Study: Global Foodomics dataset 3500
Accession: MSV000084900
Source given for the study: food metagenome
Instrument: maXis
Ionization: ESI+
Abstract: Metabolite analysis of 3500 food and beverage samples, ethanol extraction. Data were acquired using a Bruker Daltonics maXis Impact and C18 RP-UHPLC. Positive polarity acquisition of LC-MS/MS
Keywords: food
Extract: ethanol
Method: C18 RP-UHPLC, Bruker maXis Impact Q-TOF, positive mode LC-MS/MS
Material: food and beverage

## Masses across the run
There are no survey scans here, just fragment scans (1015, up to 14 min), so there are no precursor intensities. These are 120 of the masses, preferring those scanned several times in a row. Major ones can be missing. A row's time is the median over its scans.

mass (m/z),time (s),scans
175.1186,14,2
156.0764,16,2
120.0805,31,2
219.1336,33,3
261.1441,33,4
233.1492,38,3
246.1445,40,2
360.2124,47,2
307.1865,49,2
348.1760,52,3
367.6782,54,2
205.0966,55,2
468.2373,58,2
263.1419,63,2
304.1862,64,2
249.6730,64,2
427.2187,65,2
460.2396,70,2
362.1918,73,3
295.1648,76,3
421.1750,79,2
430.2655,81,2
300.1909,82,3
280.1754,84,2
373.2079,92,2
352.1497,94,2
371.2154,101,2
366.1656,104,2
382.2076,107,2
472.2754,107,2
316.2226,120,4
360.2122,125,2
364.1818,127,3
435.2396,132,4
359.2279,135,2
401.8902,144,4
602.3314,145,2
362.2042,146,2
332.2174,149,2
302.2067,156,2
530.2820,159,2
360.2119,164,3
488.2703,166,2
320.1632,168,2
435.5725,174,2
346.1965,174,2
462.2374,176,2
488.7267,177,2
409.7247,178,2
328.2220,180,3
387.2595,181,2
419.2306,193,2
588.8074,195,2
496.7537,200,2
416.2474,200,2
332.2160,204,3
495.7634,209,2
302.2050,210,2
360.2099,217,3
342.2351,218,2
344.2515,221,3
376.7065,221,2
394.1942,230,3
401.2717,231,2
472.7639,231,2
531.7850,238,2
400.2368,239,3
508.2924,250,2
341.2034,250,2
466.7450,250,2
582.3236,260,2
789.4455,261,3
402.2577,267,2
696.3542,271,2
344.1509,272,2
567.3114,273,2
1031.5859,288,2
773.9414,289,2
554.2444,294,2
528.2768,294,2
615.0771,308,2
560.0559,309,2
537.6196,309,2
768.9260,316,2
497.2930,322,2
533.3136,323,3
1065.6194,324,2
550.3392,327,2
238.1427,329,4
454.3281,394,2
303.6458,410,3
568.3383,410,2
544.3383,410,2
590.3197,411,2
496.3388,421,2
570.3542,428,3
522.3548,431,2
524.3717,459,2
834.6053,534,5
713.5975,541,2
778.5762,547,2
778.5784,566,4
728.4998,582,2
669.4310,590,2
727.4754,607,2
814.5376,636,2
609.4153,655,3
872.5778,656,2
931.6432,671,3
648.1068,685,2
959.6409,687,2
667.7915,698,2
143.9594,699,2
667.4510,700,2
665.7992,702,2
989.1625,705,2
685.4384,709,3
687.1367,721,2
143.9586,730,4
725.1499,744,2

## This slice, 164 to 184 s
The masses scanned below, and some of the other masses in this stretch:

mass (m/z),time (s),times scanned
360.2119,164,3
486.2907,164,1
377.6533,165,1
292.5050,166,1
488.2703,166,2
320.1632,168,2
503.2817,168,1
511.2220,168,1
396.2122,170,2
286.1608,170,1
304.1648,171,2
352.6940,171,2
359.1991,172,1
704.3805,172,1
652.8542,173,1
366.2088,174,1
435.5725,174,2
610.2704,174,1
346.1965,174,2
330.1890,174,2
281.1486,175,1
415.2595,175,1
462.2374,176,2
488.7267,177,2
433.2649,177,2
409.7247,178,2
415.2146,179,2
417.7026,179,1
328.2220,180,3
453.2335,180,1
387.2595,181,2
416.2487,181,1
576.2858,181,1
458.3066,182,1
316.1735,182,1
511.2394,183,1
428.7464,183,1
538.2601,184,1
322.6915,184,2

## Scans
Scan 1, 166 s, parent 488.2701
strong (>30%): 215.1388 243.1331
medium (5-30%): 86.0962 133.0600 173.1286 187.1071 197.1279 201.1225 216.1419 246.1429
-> Low-mass fragments fit 86.0962 C5H12N+. Possible markers: 86.0962 (leucine or isoleucine immonium).

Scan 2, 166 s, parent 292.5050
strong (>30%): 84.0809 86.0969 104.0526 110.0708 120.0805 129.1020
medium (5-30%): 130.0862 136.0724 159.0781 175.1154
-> Low-mass fragments fit 86.0969 C5H12N+, 84.0809 C5H10N+. Possible markers: 86.0969 (leucine or isoleucine immonium), 84.0809 (lysine or pipecolate immonium).

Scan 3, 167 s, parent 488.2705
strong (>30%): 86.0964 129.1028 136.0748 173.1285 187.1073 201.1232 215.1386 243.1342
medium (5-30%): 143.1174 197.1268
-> Low-mass fragments fit 86.0964 C5H12N+. Possible markers: 86.0964 (leucine or isoleucine immonium).

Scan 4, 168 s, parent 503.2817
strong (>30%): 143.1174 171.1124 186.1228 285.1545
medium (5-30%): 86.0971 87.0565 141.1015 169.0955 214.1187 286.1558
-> C21H39N6O8+; most likely C21H38N6O8 as [M+H]+. No structure assigned. This scan alone may not settle the call. Confidence 0.73.
Peak assignments: 86.0971 C5H12N+; 141.1015 C7H13N2O+; 143.1174 C7H15N2O+; 169.0955 C6H11N5O+•; 171.1124 C8H15N2O2+; 186.1228 C8H16N3O2+; 214.1187 C9H16N3O3+

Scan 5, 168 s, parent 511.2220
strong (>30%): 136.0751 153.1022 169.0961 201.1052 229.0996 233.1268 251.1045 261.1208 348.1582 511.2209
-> Best ion formula, uncertain: C23H35N4O7S+. Confidence 0.67.
Candidates for C23H34N4O7S [M+H]+, with the chance of each: CSCCC(NC(=O)C1CCCN1C(=O)C(N)Cc1ccc(O)cc1)C(=O)NC(C(=O)O)C(C)O (in silico) (9%); CSCCC(N)C(=O)N1CCCC1C(=O)NC(Cc1ccc(O)cc1)C(=O)NC(C(=O)O)C(C)O (in silico) (3%); something else (88%)
Peak assignments: 136.0751 C8H10NO+; 153.1022 C8H13N2O+; 169.0961 C8H13N2O2+; 201.1052 C9H17N2OS+; 233.1268 C13H17N2O2+; 511.2209 precursor

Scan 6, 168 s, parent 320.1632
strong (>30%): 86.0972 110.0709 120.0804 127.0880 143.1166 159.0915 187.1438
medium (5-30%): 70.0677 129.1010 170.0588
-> C13H26N3O4S+; most likely C13H25N3O4S as [M+H]+. No structure assigned. Confidence 0.81.
Candidates for C13H25N3O4S [M+H]+, with the chance of each: Ile-Gly-Met, CCC(C)C(N)C(=O)NCC(=O)NC(CCSC)C(=O)O (21%); Gly-Leu-Met, CSCCC(NC(=O)C(CC(C)C)NC(=O)CN)C(=O)O (16%); Leu-Gly-Met, CSCCC(NC(=O)CNC(=O)C(N)CC(C)C)C(=O)O (12%); Gly-Ile-Met, CCC(C)C(NC(=O)CN)C(=O)NC(CCSC)C(=O)O (6%); Ala-Val-Met, CSCCC(NC(=O)C(NC(=O)C(C)N)C(C)C)C(=O)O (4%); something else (41%)
Peak assignments: 86.0972 C5H12N+; 110.0709 C5H8N3+; 143.1166 C7H15N2O+; 159.0915 C10H11N2+; 187.1438 C9H19N2O2+

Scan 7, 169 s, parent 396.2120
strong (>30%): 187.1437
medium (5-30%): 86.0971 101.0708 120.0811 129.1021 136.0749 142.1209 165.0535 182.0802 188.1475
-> C19H30N3O6+; most likely C19H29N3O6 as [M+H]+. No structure assigned. Confidence 0.97. Class: Polypeptides.
Candidates for C19H29N3O6 [M+H]+, with the chance of each: Thr-Ile-Tyr, CCC(C)C(NC(=O)C(N)C(C)O)C(=O)NC(Cc1ccc(O)cc1)C(=O)O (8%); Thr-Leu-Tyr, CC(C)CC(NC(=O)C(N)C(C)O)C(=O)NC(Cc1ccc(O)cc1)C(=O)O (7%); something else (85%)
Peak assignments: 86.0971 C5H12N+; 101.0708 C4H9N2O+; 136.0749 C8H10NO+; 165.0535 C9H9O3+; 182.0802 C9H12NO3+; 187.1437 C9H19N2O2+

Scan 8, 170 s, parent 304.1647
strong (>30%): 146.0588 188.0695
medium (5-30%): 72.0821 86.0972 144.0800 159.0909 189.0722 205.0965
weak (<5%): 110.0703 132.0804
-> [M+H]+ of C16H21N3O3; a weak lead is Val-trp, CC(C)C(N)C(=O)NC(Cc1c[nH]c2ccccc12)C(=O)O or something close to it. Confidence 0.62. Class: Carboxylic acids and derivatives.
Peak assignments: 86.0972 C5H12N+; 110.0703 C5H8N3+; 132.0804 C9H10N+; 144.0800 C10H10N+; 146.0588 C9H8NO+; 159.0909 C10H11N2+; 188.0695 C11H10NO2+; 205.0965 C11H13N2O2+

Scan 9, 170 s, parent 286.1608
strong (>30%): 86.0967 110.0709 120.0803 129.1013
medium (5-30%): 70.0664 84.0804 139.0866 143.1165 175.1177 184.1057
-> Low-mass fragments fit 86.0967 C5H12N+, 84.0804 C5H10N+. Possible markers: 86.0967 (leucine or isoleucine immonium), 84.0804 (lysine or pipecolate immonium).

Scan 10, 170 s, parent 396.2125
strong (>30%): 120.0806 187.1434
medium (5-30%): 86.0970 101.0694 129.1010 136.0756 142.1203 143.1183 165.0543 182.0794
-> [M+H]+ of C19H29N3O6; a weak lead is Leu-Tyr-Thr, CC(C)CC(N)C(=O)NC(Cc1ccc(O)cc1)C(=O)NC(C(=O)O)C(C)O or something close to it. Confidence 0.51.
Peak assignments: 86.0970 C5H12N+; 136.0756 C8H10NO+; 143.1183 C7H15N2O+; 165.0543 C9H9O3+; 182.0794 C9H12NO3+; 187.1434 C9H19N2O2+

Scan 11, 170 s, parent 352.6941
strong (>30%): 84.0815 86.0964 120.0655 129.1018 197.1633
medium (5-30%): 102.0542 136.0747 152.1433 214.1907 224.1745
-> Low-mass fragments fit 152.1433 C10H18N+, 102.0542 C4H8NO2+, 86.0964 C5H12N+, 84.0815 C5H10N+. Possible markers: 86.0964 (leucine or isoleucine immonium), 84.0815 (lysine or pipecolate immonium).

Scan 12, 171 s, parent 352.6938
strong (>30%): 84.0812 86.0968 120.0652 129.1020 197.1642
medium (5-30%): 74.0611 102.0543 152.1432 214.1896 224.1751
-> Low-mass fragments fit 152.1432 C10H18N+, 102.0543 C4H8NO2+, 86.0968 C5H12N+, 84.0812 C5H10N+. Possible markers: 86.0968 (leucine or isoleucine immonium), 84.0812 (lysine or pipecolate immonium).

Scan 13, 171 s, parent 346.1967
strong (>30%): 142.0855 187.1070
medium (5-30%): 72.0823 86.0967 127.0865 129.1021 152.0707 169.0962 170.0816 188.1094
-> [M+H]+ of C15H27N3O6; a weak lead is Asp-Val-Leu, CC(C)CC(NC(=O)C(NC(=O)C(N)CC(=O)O)C(C)C)C(=O)O or something close to it. Confidence 0.51. Class: Polypeptides.
Candidates for C15H27N3O6 [M+H]+, with the chance of each: Asp-Val-Leu, CC(C)CC(NC(=O)C(NC(=O)C(N)CC(=O)O)C(C)C)C(=O)O (17%); Asp-Val-Ile, CCC(C)C(NC(=O)C(NC(=O)C(N)CC(=O)O)C(C)C)C(=O)O (8%); something else (75%)
Peak assignments: 86.0967 C5H12N+; 127.0865 C6H11N2O+; 142.0855 C7H12NO2+; 152.0707 C8H10NO2+; 169.0962 C8H13N2O2+; 170.0816 C8H12NO3+; 187.1070 C8H15N2O3+

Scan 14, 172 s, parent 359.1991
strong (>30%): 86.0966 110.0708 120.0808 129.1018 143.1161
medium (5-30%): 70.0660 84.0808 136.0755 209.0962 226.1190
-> Low-mass fragments fit 86.0966 C5H12N+, 84.0808 C5H10N+, 70.0660 C4H8N+. Possible markers: 86.0966 (leucine or isoleucine immonium), 84.0808 (lysine or pipecolate immonium), 70.0660 (proline immonium).

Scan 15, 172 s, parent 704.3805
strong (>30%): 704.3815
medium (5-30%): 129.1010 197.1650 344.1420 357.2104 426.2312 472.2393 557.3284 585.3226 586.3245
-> Not annotated.

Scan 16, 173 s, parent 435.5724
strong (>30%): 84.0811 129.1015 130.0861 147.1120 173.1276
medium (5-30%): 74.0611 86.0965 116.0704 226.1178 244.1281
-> Low-mass fragments fit 147.1120 C6H15N2O2+, 116.0704 C5H10NO2+, 86.0965 C5H12N+, 84.0811 C5H10N+. Possible markers: 86.0965 (leucine or isoleucine immonium), 84.0811 (lysine or pipecolate immonium).

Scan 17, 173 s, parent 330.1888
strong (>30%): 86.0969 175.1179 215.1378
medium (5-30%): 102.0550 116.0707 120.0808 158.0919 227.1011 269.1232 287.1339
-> Low-mass fragments fit 116.0707 C5H10NO2+, 102.0550 C4H8NO2+, 86.0969 C5H12N+. Possible markers: 86.0969 (leucine or isoleucine immonium).

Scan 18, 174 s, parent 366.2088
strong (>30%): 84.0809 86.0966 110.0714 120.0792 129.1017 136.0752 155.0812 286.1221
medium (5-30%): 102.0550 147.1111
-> Low-mass fragments fit 102.0550 C4H8NO2+, 86.0966 C5H12N+, 84.0809 C5H10N+. Possible markers: 86.0966 (leucine or isoleucine immonium), 84.0809 (lysine or pipecolate immonium).

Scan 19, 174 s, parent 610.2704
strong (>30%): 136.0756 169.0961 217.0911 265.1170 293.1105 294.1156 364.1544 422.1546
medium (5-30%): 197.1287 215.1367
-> Best ion formula, uncertain: C27H40N5O11+. Confidence 0.60.
Peak assignments: 136.0756 C8H10NO+; 169.0961 C8H13N2O2+; 197.1287 C10H17N2O2+; 217.0911 C7H13N4O4+; 265.1170 C13H17N2O4+; 364.1544 C10H26N3O11+; 422.1546 C19H24N3O8+

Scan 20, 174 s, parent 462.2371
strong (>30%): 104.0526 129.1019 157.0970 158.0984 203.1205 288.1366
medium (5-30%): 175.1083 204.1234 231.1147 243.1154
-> Unassigned.

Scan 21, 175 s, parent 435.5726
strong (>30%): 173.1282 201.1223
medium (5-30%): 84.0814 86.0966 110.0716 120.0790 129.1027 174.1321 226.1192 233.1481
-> Low-mass fragments fit 86.0966 C5H12N+, 84.0814 C5H10N+. Possible markers: 86.0966 (leucine or isoleucine immonium).

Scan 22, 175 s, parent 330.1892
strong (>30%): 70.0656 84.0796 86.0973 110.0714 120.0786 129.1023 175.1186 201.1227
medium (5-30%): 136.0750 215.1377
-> Best ion formula, uncertain: C16H28NO6+. This ion alone may not settle the call.

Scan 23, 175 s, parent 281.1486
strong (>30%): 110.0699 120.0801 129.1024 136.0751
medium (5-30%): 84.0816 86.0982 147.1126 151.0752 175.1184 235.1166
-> [M+H]+ of C14H20N2O4; probably Tyrosyl-Valine, CC(C)C(NC(=O)C(N)Cc1ccc(O)cc1)C(=O)O or a near isomer. Confidence 0.87. Class: Carboxylic acids and derivatives.
Candidates for C14H20N2O4 [M+H]+, with the chance of each: Tyrosyl-Valine, CC(C)C(NC(=O)C(N)Cc1ccc(O)cc1)C(=O)O (39%); something else (61%)
Peak assignments: 84.0816 C5H10N+; 136.0751 C8H10NO+; 147.1126 C6H15N2O2+; 151.0752 C9H11O2+

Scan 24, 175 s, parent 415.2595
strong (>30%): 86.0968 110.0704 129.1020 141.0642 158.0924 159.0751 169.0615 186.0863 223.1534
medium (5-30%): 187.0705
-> Low-mass fragments fit 110.0704 C5H8N3+, 86.0968 C5H12N+. Possible markers: 110.0704 (histidine immonium), 86.0968 (leucine or isoleucine immonium).

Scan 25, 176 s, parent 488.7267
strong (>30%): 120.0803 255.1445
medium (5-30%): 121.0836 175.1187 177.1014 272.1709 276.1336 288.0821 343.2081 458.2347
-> Unknown.

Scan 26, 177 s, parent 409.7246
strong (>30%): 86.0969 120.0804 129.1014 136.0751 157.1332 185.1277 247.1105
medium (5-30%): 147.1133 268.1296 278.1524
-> Low-mass fragments fit 86.0969 C5H12N+. Possible markers: 86.0969 (leucine or isoleucine immonium).

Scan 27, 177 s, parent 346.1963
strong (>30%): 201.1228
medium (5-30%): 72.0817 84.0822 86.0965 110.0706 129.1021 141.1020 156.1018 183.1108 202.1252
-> C15H28N3O6+; most likely C15H27N3O6 as [M+H]+. No structure assigned. Confidence 0.95.
Candidates for C15H27N3O6 [M+H]+, with the chance of each: Asp-Ile-Val, CCC(C)C(NC(=O)C(N)CC(=O)O)C(=O)NC(C(=O)O)C(C)C (15%); Asp-Leu-Val, CC(C)CC(NC(=O)C(N)CC(=O)O)C(=O)NC(C(=O)O)C(C)C (12%); something else (73%)
Peak assignments: 86.0965 C5H12N+; 110.0706 C5H8N3+; 141.1020 C7H13N2O+; 156.1018 C8H14NO2+; 201.1228 C9H17N2O3+

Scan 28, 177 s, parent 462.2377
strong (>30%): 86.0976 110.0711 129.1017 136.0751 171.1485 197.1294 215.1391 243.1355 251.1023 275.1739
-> No annotation.

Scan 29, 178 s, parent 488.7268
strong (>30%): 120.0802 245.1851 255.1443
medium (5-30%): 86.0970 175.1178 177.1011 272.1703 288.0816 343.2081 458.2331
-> Low-mass fragments fit 86.0970 C5H12N+. Possible markers: 86.0970 (leucine or isoleucine immonium).

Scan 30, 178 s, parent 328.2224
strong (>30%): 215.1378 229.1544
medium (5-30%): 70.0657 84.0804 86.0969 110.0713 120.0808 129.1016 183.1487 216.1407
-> [M+H]+ of C16H29N3O4; a weak lead is CCC(C)C(NC(=O)C1CCCN1C(=O)C(N)C(C)C)C(=O)O or something close to it. Confidence 0.52.
Candidates for C16H29N3O4 [M+H]+, with the chance of each: CCC(C)C(NC(=O)C1CCCN1C(=O)C(N)C(C)C)C(=O)O (32%); Diprotin B, CC(C)CC(NC(=O)C1CCCN1C(=O)C(N)C(C)C)C(=O)O (21%); Ile-Pro-Val, CCC(C)C(N)C(=O)N1CCCC1C(=O)NC(C(=O)O)C(C)C (4%); something else (43%)
Peak assignments: 70.0657 C4H8N+; 84.0804 C5H10N+; 86.0969 C5H12N+; 110.0713 C5H8N3+; 183.1487 C10H19N2O+; 215.1378 C10H19N2O3+; 229.1544 C11H21N2O3+

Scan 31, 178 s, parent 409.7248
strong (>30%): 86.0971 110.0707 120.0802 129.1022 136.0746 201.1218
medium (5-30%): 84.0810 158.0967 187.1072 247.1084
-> Low-mass fragments fit 158.0967 C11H12N+, 86.0971 C5H12N+, 84.0810 C5H10N+. Possible markers: 86.0971 (leucine or isoleucine immonium), 84.0810 (lysine or pipecolate immonium).

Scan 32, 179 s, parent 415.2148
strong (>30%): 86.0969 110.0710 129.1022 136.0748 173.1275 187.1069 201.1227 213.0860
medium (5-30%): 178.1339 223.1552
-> Low-mass fragments fit 86.0969 C5H12N+. Possible markers: 86.0969 (leucine or isoleucine immonium).

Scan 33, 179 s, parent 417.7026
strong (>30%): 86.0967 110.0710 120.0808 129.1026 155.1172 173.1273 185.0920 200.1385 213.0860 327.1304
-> Low-mass fragments fit 86.0967 C5H12N+. Possible markers: 86.0967 (leucine or isoleucine immonium).

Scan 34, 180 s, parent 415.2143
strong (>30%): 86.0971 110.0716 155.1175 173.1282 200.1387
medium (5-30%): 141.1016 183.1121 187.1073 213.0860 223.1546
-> Low-mass fragments fit 86.0971 C5H12N+. Possible markers: 86.0971 (leucine or isoleucine immonium).

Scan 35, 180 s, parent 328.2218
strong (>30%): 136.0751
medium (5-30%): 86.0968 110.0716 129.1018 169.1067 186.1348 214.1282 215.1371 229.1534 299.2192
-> C16H30N3O4+; most likely C16H29N3O4 as [M+H]+. No structure assigned. This scan alone may not settle the call. Confidence 0.90.
Candidates for C16H29N3O4 [M+H]+, with the chance of each: Leu-Pro-Val, CC(C)CC(N)C(=O)N1CCCC1C(=O)NC(C(=O)O)C(C)C (25%); Ile-Pro-Val, CCC(C)C(N)C(=O)N1CCCC1C(=O)NC(C(=O)O)C(C)C (20%); something else (55%)
Peak assignments: 86.0968 C5H12N+; 110.0716 C5H8N3+; 136.0751 C8H10NO+; 215.1371 C10H19N2O3+; 229.1534 C11H21N2O3+

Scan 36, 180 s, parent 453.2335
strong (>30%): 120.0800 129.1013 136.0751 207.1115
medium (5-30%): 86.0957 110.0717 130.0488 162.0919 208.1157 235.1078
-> Low-mass fragments fit 130.0488 C5H8NO3+, 86.0957 C5H12N+. Possible markers: 86.0957 (leucine or isoleucine immonium).

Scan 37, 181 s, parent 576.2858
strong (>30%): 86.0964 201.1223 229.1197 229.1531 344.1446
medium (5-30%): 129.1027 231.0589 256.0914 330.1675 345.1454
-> Low-mass fragments fit 86.0964 C5H12N+. Possible markers: 86.0964 (leucine or isoleucine immonium).

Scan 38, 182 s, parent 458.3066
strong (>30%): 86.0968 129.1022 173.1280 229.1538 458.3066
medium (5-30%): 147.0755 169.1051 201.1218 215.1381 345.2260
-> Low-mass fragments fit 147.0755 C5H11N2O3+, 86.0968 C5H12N+. Possible markers: 86.0968 (leucine or isoleucine immonium).

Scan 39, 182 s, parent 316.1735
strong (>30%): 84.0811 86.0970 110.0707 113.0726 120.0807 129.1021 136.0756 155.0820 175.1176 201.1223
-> Low-mass fragments fit 136.0756 C8H10NO+, 86.0970 C5H12N+, 84.0811 C5H10N+. Possible markers: 136.0756 (tyrosine immonium), 86.0970 (leucine or isoleucine immonium), 84.0811 (lysine or pipecolate immonium).

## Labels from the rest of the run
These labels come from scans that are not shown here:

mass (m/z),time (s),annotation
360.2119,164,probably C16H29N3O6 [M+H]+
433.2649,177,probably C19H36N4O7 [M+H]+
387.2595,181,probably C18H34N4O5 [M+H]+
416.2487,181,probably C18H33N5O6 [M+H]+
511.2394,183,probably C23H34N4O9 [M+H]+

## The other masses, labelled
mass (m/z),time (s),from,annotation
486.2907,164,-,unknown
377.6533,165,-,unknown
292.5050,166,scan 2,unknown
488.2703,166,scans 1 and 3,unknown
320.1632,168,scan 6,probably C13H25N3O4S [M+H]+
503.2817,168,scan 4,probably C21H38N6O8 [M+H]+
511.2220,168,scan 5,tentatively C23H35N4O7S+
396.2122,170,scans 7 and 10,"tentatively Leu-Tyr-Thr or an isomer, C19H29N3O6 [M+H]+"
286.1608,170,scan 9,unknown
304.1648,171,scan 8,"tentatively Val-trp or an isomer, C16H21N3O3 [M+H]+"
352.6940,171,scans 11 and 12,unknown
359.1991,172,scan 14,unknown
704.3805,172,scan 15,unknown
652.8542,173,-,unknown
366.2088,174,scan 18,unknown
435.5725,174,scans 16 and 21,unknown
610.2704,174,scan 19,tentatively C27H40N5O11+
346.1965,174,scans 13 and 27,"tentatively Asp-Val-Leu or an isomer, C15H27N3O6 [M+H]+"
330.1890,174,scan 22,tentatively C16H28NO6+
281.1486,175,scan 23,"likely Tyrosyl-Valine or an isomer, C14H20N2O4 [M+H]+"
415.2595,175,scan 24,unknown
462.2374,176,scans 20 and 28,unknown
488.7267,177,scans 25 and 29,unknown
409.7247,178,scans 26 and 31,unknown
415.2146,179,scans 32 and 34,unknown
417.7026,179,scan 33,unknown
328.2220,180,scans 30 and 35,"tentatively CCC(C)C(NC(=O)C1CCCN1C(=O)C(N)C(C)C)C(=O)O or an isomer, C16H29N3O4 [M+H]+"
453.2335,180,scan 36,unknown
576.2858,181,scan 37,unknown
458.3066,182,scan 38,unknown
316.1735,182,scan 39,unknown
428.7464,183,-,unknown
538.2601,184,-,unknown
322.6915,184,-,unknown